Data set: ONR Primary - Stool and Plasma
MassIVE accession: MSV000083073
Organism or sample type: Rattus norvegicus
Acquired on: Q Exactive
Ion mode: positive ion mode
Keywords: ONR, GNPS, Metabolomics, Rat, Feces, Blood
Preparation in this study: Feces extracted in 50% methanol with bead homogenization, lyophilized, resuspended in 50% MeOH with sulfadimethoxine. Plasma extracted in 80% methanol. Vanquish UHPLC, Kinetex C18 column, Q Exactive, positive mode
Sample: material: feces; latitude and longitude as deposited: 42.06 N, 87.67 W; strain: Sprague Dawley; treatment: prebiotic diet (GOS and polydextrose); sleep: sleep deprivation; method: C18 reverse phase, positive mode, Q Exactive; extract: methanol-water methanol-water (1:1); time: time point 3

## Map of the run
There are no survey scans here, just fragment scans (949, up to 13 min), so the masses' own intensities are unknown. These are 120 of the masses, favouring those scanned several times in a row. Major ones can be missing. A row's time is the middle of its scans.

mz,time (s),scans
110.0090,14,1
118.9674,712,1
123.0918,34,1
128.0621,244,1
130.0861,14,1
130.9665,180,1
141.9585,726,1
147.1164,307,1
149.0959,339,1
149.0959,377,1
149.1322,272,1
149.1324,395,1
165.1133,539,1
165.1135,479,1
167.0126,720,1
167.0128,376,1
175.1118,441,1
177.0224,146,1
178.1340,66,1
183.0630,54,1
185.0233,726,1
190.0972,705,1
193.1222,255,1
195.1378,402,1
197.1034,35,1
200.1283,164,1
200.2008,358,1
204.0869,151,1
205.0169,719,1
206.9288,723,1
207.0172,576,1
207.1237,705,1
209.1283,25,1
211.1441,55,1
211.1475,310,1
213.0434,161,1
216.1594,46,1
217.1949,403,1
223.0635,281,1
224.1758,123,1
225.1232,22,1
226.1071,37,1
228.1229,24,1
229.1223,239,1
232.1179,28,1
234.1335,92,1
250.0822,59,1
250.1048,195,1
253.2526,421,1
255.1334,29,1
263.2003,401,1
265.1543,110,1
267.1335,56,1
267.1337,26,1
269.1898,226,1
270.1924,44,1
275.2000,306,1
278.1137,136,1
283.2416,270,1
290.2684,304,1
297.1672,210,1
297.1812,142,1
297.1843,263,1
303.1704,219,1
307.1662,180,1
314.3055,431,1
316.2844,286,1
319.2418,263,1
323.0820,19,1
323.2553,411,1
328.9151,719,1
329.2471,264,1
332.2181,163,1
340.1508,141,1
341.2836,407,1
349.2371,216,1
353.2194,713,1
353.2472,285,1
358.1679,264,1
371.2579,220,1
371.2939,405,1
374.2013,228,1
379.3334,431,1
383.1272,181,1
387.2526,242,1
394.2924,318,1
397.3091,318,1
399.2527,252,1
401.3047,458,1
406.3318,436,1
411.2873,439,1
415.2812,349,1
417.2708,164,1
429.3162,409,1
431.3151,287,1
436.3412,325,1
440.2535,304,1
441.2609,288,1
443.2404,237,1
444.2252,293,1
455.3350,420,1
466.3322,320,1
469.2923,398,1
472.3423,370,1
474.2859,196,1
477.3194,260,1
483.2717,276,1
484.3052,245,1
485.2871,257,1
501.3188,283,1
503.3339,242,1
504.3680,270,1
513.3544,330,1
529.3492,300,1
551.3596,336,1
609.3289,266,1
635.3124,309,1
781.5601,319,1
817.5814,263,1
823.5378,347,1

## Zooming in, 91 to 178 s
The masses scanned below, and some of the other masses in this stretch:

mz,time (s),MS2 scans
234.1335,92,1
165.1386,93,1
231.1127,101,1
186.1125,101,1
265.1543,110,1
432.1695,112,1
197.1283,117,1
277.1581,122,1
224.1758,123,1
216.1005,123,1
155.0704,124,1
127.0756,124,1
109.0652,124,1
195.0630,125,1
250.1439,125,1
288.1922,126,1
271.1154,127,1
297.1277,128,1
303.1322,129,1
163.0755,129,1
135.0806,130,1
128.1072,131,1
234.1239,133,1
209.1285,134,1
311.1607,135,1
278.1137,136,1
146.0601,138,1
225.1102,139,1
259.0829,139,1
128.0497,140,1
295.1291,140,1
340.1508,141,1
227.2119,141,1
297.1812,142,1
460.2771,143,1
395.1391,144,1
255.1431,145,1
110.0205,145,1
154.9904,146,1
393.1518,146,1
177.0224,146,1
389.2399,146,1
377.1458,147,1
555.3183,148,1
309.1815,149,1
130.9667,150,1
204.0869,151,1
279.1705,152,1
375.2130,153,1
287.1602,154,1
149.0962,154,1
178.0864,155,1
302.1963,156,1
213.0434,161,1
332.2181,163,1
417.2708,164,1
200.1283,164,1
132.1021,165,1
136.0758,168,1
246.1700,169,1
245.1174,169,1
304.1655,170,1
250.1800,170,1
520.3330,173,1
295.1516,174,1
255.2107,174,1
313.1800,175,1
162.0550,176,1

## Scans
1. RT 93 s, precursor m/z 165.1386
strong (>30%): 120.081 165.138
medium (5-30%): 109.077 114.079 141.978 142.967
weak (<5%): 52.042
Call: Ion C10H17N2+, likely [M+H]+ of C10H16N2; structure open. (p = 0.92).
Peak assignments:
165.138 C10H17N2+ (precursor)
120.081 C8H10N+ (loss of C2H7N)

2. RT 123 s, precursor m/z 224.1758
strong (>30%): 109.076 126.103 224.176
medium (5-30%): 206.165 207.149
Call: Ion C12H22N3O+, likely [M+H]+ of C12H21N3O; structure open. (p = 0.99).
Peak assignments:
224.176 C12H22N3O+ (precursor)
207.149 C12H19N2O+ (loss of NH3)
206.165 C12H20N3+ (loss of H2O)
126.103 C6H12N3+ (loss of C6H10O)
109.076 C6H9N2+ (loss of C6H13NO)

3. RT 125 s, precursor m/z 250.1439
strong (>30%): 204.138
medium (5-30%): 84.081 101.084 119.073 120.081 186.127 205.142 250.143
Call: Composition C14H20NO3+; not identified further. (p = 0.99).
Peak assignments:
250.143 C14H20NO3+ (precursor)
204.138 C13H18NO+ (loss of CH2O2)
186.127 C13H16N+ (loss of CH2O2 + H2O)
120.081 C8H10N+ (loss of C6H10O3)
119.073 C8H9N+•
84.081 C5H10N+ (loss of C9H10O3)

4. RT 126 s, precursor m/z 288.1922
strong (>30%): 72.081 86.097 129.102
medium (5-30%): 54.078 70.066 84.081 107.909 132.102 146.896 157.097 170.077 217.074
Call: Ion C13H26N3O4+, likely [M+H]+ of C13H25N3O4; structure open. (p = 0.97).
Structure candidates for C13H25N3O4 [M+H]+, most likely first:
Gly-Val-Leu, CC(C)CC(NC(=O)C(NC(=O)CN)C(C)C)C(=O)O: 32%
Gly-Val-Ile, CCC(C)C(NC(=O)C(NC(=O)CN)C(C)C)C(=O)O: 7%
not listed: 61%
Peak assignments:
157.097 C7H13N2O2+ (loss of C6H13NO2)
132.102 C6H14NO2+ (loss of C7H12N2O2)
129.102 C6H13N2O+ (loss of C7H13NO3)
86.097 C5H12N+
84.081 C5H10N+
72.081 C4H10N+
70.066 C4H8N+

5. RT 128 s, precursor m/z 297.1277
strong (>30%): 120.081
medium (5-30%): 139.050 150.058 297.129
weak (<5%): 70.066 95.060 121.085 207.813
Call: [M+H]+ of C14H20N2O3S: H-Phe-Met-OH, CSCCC(NC(=O)C(N)Cc1ccccc1)C(=O)O, or an isomer much like it. (p = 0.92). Class: Carboxylic acids and derivatives.
Peak assignments:
297.129 C14H21N2O3S+ (precursor)
150.058 C5H12NO2S+ (loss of C9H9NO)
139.050 C6H7N2O2+ (loss of C8H14OS)
120.081 C8H10N+ (loss of C6H11NO3S)
95.060 C5H7N2+
70.066 C4H8N+

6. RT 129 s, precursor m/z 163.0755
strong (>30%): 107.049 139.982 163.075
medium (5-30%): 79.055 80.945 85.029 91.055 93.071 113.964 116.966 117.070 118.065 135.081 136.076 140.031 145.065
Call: Composition C10H11O2+; not identified further. (p = 0.93).
Peak assignments:
163.075 C10H11O2+ (precursor)
145.065 C10H9O+ (loss of H2O)
135.081 C9H11O+ (loss of CO)
117.070 C9H9+ (loss of CH2O2)
107.049 C7H7O+ (loss of C3H4O)
93.071 C7H9+ (loss of C3H2O2)
91.055 C7H7+ (loss of C3H4O2)
85.029 C4H5O2+ (loss of C6H6)
79.055 C6H7+ (loss of C4H4O2)

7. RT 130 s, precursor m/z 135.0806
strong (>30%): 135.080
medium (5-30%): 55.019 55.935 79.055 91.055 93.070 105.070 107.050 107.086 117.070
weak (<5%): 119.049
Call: Composition C9H11O+; not identified further. (p = 1.00).
Peak assignments:
135.080 C9H11O+ (precursor)
119.049 C8H7O+ (loss of CH4)
117.070 C9H9+ (loss of H2O)
107.086 C8H11+ (loss of CO)
107.050 C7H7O+ (loss of C2H4)
105.070 C8H9+ (loss of CH2O)
93.070 C7H9+ (loss of C2H2O)
91.055 C7H7+ (loss of C2H4O)
79.055 C6H7+ (loss of C3H4O)
55.019 C3H3O+ (loss of C6H8)

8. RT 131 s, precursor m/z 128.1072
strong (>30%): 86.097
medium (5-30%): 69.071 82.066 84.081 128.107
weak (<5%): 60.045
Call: Composition C7H14NO+; not identified further. (p = 0.99).
Structure candidates for C7H13NO [M+H]+, most likely first:
N-pent-4-enylacetamide, C=CCCCNC(C)=O: 30%
N-[(E)-pent-2-en-2-yl]acetamide, CCC=C(C)NC(C)=O: 3%
not listed: 67%
Peak assignments:
128.107 C7H14NO+ (precursor)
86.097 C5H12N+ (loss of C2H2O)
84.081 C5H10N+ (loss of C2H4O)
82.066 C5H8N+ (loss of C2H6O)
69.071 C5H9+ (loss of C2H5NO)
60.045 C2H6NO+ (loss of C5H8)

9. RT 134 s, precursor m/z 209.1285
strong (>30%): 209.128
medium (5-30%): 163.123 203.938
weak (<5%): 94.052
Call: Composition C11H17N2O2+; not identified further. (p = 1.00).
Peak assignments:
209.128 C11H17N2O2+ (precursor)
163.123 C10H15N2+ (loss of CH2O2)
94.052 C5H6N2+•

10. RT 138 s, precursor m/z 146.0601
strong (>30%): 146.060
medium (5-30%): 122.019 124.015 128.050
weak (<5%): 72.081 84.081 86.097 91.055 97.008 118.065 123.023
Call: Composition C9H8NO+; not identified further.

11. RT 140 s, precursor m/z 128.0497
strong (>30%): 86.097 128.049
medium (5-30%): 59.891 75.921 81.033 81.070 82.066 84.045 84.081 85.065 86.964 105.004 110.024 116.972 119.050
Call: Best ion formula, uncertain: C9H6N+. This ion alone may not settle the call. Much of the strong signal is not assigned to this ion.

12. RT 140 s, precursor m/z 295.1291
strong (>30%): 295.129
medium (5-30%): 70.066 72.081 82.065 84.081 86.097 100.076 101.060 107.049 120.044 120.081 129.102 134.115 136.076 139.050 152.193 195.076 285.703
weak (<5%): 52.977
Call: Best ion formula, uncertain: C14H19N2O5+. (p = 0.69).
Peak assignments:
295.129 C14H19N2O5+ (precursor)
195.076 C9H11N2O3+ (loss of C5H8O2)
139.050 C6H7N2O2+ (loss of C8H12O3)
136.076 C8H10NO+ (loss of C6H9NO4)
129.102 C6H13N2O+ (loss of C8H6O4)
120.081 C8H10N+ (loss of C6H9NO5)
120.044 C7H6NO+ (loss of C7H13NO4)
107.049 C7H7O+ (loss of C7H12N2O4)
101.060 C5H9O2+ (loss of C9H10N2O3)
100.076 C5H10NO+ (loss of C9H9NO4)
86.097 C5H12N+
84.081 C5H10N+
82.065 C5H8N+
72.081 C4H10N+
70.066 C4H8N+

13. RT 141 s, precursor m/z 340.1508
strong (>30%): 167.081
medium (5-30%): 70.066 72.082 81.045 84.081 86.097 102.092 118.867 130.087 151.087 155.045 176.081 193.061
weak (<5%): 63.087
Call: Formula candidates: C15H22N3O6+, score 0.13. By mass alone: 155.045 C6H7N2O3+, 151.087 C8H11N2O+, 130.087 C6H12NO2+, 102.092 C5H12NO+, 86.097 C5H12N+, 84.081 C5H10N+, 81.045 C4H5N2+, 70.066 C4H8N+.

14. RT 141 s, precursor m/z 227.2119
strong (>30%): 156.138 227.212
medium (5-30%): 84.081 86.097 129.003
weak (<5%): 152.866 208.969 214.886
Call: Ion C13H27N2O+, likely [M+H]+ of C13H26N2O; structure open. (p = 0.88).
Peak assignments:
227.212 C13H27N2O+ (precursor)
156.138 C9H18NO+ (loss of C4H9N)
86.097 C5H12N+ (loss of C8H15NO)
84.081 C5H10N+ (loss of C8H17NO)

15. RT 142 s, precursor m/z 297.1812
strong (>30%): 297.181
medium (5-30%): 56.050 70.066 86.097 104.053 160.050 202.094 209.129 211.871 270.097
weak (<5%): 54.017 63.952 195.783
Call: By mass alone: 86.097 C5H12N+, 70.066 C4H8N+. Commonly read as 86.097 (leucine or isoleucine immonium), 70.066 (proline immonium), though other structures fit.

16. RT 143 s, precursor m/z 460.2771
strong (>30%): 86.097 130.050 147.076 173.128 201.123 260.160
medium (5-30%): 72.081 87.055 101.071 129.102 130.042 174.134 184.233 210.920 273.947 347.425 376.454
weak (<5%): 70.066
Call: Ion C20H38N5O7+, likely [M+H]+ of C20H37N5O7; structure open. (p = 0.83).
Peak assignments:
260.160 C11H22N3O4+
201.123 C9H17N2O3+
173.128 C8H17N2O2+
147.076 C5H11N2O3+
130.050 C5H8NO3+
129.102 C6H13N2O+
101.071 C4H9N2O+
87.055 C3H7N2O+
86.097 C5H12N+
72.081 C4H10N+
70.066 C4H8N+

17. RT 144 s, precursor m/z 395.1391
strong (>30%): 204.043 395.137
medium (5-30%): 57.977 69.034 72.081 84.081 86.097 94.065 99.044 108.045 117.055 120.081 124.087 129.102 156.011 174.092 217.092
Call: By mass alone: 124.087 C6H10N3+, 120.081 C8H10N+, 117.055 C5H9O3+, 108.045 C6H6NO+, 99.044 C5H7O2+, 94.065 C6H8N+, 86.097 C5H12N+, 84.081 C5H10N+, 72.081 C4H10N+, 69.034 C4H5O+. Commonly read as 120.081 (phenylalanine immonium), 86.097 (leucine or isoleucine immonium), 84.081 (lysine or pipecolate immonium), though other structures fit.

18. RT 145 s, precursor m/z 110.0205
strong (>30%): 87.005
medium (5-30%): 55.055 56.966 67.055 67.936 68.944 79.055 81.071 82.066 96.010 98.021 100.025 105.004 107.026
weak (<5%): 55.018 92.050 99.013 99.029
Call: Reads as inorganic or metal-containing ion. This scan alone may not settle the call. (p = 0.89)

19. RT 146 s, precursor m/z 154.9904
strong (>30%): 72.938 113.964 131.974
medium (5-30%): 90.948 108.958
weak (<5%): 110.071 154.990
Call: Reads as inorganic or metal-containing ion. (p = 0.80)

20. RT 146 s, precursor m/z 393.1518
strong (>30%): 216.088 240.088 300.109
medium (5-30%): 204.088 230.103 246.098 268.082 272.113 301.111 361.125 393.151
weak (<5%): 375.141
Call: [M+H]+ of C16H20N6O6; best candidate, uncertain: COC(=O)NC(C(=O)OC)C(O)Cc1c(C)nc2n(C)c3nc[nH]c3c(=O)n12. (p = 0.67). Class: Carboxylic acids and derivatives.
Structure candidates for C16H20N6O6 [M+H]+, most likely first:
COC(=O)NC(C(=O)OC)C(O)Cc1c(C)nc2n(C)c3nc[nH]c3c(=O)n12: 67%
COC(=O)NC(CC(O)c1c(C)nc2n(C)c3nc[nH]c3c(=O)n12)C(=O)OC (in silico): 3%
not listed: 30%
Peak assignments:
393.151 C16H21N6O6+ (precursor)
375.141 C16H19N6O5+ (loss of H2O)
361.125 C15H17N6O5+ (loss of CH4O)
300.109 C14H14N5O3+ (loss of C2H7NO3)
268.082 C12H14NO6+ (loss of C4H7N5)

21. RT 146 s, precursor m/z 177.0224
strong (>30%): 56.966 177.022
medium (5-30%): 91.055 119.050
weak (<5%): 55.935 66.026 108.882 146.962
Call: Reads as inorganic or metal-containing ion. This scan alone may not settle the call. (p = 0.78)

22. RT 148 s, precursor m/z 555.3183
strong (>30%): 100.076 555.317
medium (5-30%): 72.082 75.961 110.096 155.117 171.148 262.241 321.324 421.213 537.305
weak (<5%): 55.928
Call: By mass alone: 110.096 C7H12N+, 100.076 C5H10NO+, 72.082 C4H10N+.

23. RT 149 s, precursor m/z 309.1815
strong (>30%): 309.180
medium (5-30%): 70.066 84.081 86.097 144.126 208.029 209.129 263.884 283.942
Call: Best ion formula, uncertain: C16H25N2O4+. This scan alone may not settle the call. (p = 0.76).
Peak assignments:
309.180 C16H25N2O4+ (precursor)
209.129 C11H17N2O2+ (loss of C5H8O2)
86.097 C5H12N+
84.081 C5H10N+
70.066 C4H8N+

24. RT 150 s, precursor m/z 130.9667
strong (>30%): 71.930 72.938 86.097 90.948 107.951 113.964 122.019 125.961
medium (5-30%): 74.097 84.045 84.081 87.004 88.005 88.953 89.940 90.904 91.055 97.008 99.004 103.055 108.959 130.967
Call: Reads as inorganic or metal-containing ion. (p = 0.80)

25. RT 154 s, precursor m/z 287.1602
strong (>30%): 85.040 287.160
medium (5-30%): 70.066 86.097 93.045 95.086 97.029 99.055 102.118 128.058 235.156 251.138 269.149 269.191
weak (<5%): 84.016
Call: Best ion formula, uncertain: C13H23N2O5+. (p = 0.72).
Peak assignments:
287.160 C13H23N2O5+ (precursor)
269.149 C13H21N2O4+ (loss of H2O)
251.138 C13H19N2O3+ (loss of 2 H2O)
99.055 C4H7N2O+ (loss of C9H16O4)
97.029 C5H5O2+ (loss of C8H18N2O3)
95.086 C7H11+ (loss of C6H12N2O5)
93.045 C5H5N2+ (loss of C8H18O5)
86.097 C5H12N+
85.040 C3H5N2O+
70.066 C4H8N+

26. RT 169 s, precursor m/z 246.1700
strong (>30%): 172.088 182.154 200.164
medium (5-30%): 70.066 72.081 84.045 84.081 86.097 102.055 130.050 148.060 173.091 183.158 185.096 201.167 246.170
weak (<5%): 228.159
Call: Composition C12H24NO4+; not identified further. (p = 1.00).
Peak assignments:
246.170 C12H24NO4+ (precursor)
228.159 C12H22NO3+ (loss of H2O)
200.164 C11H22NO2+ (loss of CH2O2)
182.154 C11H20NO+ (loss of CH2O2 + H2O)
148.060 C5H10NO4+ (loss of C7H14)
130.050 C5H8NO3+ (loss of C7H16O)
102.055 C4H8NO2+ (loss of C8H16O2)
86.097 C5H12N+ (loss of C7H12O4)
84.081 C5H10N+ (loss of C7H14O4)
84.045 C4H6NO+ (loss of C8H18O3)
72.081 C4H10N+ (loss of C8H14O4)
70.066 C4H8N+ (loss of C8H16O4)

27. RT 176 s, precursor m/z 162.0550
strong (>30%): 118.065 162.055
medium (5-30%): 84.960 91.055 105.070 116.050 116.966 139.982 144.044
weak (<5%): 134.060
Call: Level 2: Indole-3-carboxylic acid | C9H7NO2 | [M+H]+ | O=C(O)c1c[nH]c2ccccc12.
Peak assignments:
162.055 C9H8NO2+ (precursor)
144.044 C9H6NO+ (loss of H2O)
134.060 C8H8NO+ (loss of CO)
118.065 C8H8N+ (loss of CO2)
116.050 C8H6N+ (loss of CH2O2)
91.055 C7H7+ (loss of C2HNO2)

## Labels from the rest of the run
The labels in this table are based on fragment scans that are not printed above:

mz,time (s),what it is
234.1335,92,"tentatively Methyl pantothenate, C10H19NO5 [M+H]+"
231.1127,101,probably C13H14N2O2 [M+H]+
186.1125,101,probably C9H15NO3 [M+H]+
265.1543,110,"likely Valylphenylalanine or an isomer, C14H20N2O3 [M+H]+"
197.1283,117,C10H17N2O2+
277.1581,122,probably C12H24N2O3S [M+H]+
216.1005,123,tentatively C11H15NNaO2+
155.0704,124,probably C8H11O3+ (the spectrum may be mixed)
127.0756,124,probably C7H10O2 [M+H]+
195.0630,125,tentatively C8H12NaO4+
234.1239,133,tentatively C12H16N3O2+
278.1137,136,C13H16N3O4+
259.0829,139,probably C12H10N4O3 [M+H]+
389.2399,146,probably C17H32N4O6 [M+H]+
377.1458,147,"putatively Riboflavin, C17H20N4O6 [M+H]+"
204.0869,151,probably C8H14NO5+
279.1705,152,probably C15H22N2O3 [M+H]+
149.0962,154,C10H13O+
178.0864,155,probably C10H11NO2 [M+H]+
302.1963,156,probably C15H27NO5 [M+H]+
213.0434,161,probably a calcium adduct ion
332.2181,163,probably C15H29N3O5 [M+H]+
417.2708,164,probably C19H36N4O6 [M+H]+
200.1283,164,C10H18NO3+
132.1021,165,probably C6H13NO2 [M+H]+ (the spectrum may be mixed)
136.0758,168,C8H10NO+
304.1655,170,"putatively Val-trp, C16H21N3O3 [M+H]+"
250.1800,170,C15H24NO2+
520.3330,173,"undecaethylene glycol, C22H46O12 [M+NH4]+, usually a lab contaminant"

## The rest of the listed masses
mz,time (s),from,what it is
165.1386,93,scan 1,probably C10H16N2 [M+H]+
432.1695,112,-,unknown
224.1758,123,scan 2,probably C12H21N3O [M+H]+
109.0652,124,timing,probably [M+H-H2O]+ of the molecule that gives 127.0756 (C7H10O2)
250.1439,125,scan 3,C14H20NO3+
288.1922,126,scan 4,probably C13H25N3O4 [M+H]+
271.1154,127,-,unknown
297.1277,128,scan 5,"H-Phe-Met-OH or an isomer, C14H20N2O3S [M+H]+"
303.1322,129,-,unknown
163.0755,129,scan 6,C10H11O2+
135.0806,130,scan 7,C9H11O+
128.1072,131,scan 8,C7H14NO+
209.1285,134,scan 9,C11H17N2O2+
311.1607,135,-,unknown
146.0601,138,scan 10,probably C9H8NO+
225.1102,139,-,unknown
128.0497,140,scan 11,tentatively C9H6N+ (the spectrum may be mixed)
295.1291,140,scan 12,tentatively C14H19N2O5+
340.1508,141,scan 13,unknown
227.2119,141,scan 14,probably C13H26N2O [M+H]+
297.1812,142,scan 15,unknown
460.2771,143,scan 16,probably C20H37N5O7 [M+H]+
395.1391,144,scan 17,unknown
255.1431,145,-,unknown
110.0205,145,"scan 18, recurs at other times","probably an inorganic or metal-containing ion (perhaps background, or a peak's tail)"
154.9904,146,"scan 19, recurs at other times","probably an inorganic or metal-containing ion (perhaps background, or a peak's tail)"
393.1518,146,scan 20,"tentatively COC(=O)NC(C(=O)OC)C(O)Cc1c(C)nc2n(C)c3nc[nH]c3c(=O)n12, C16H20N6O6 [M+H]+"
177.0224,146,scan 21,probably an inorganic or metal-containing ion
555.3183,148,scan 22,unknown
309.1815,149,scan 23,tentatively C16H25N2O4+
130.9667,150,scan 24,probably an inorganic or metal-containing ion
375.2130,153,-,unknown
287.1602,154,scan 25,tentatively C13H23N2O5+
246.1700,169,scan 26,C12H24NO4+
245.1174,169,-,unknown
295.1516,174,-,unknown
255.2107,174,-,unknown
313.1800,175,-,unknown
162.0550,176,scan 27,"putatively Indole-3-carboxylic acid, C9H7NO2 [M+H]+"

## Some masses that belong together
- At 124 s, 2 masses probably come from one molecule, C7H10O2: 127.0756 [M+H]+ and 109.0652 [M+H-H2O]+.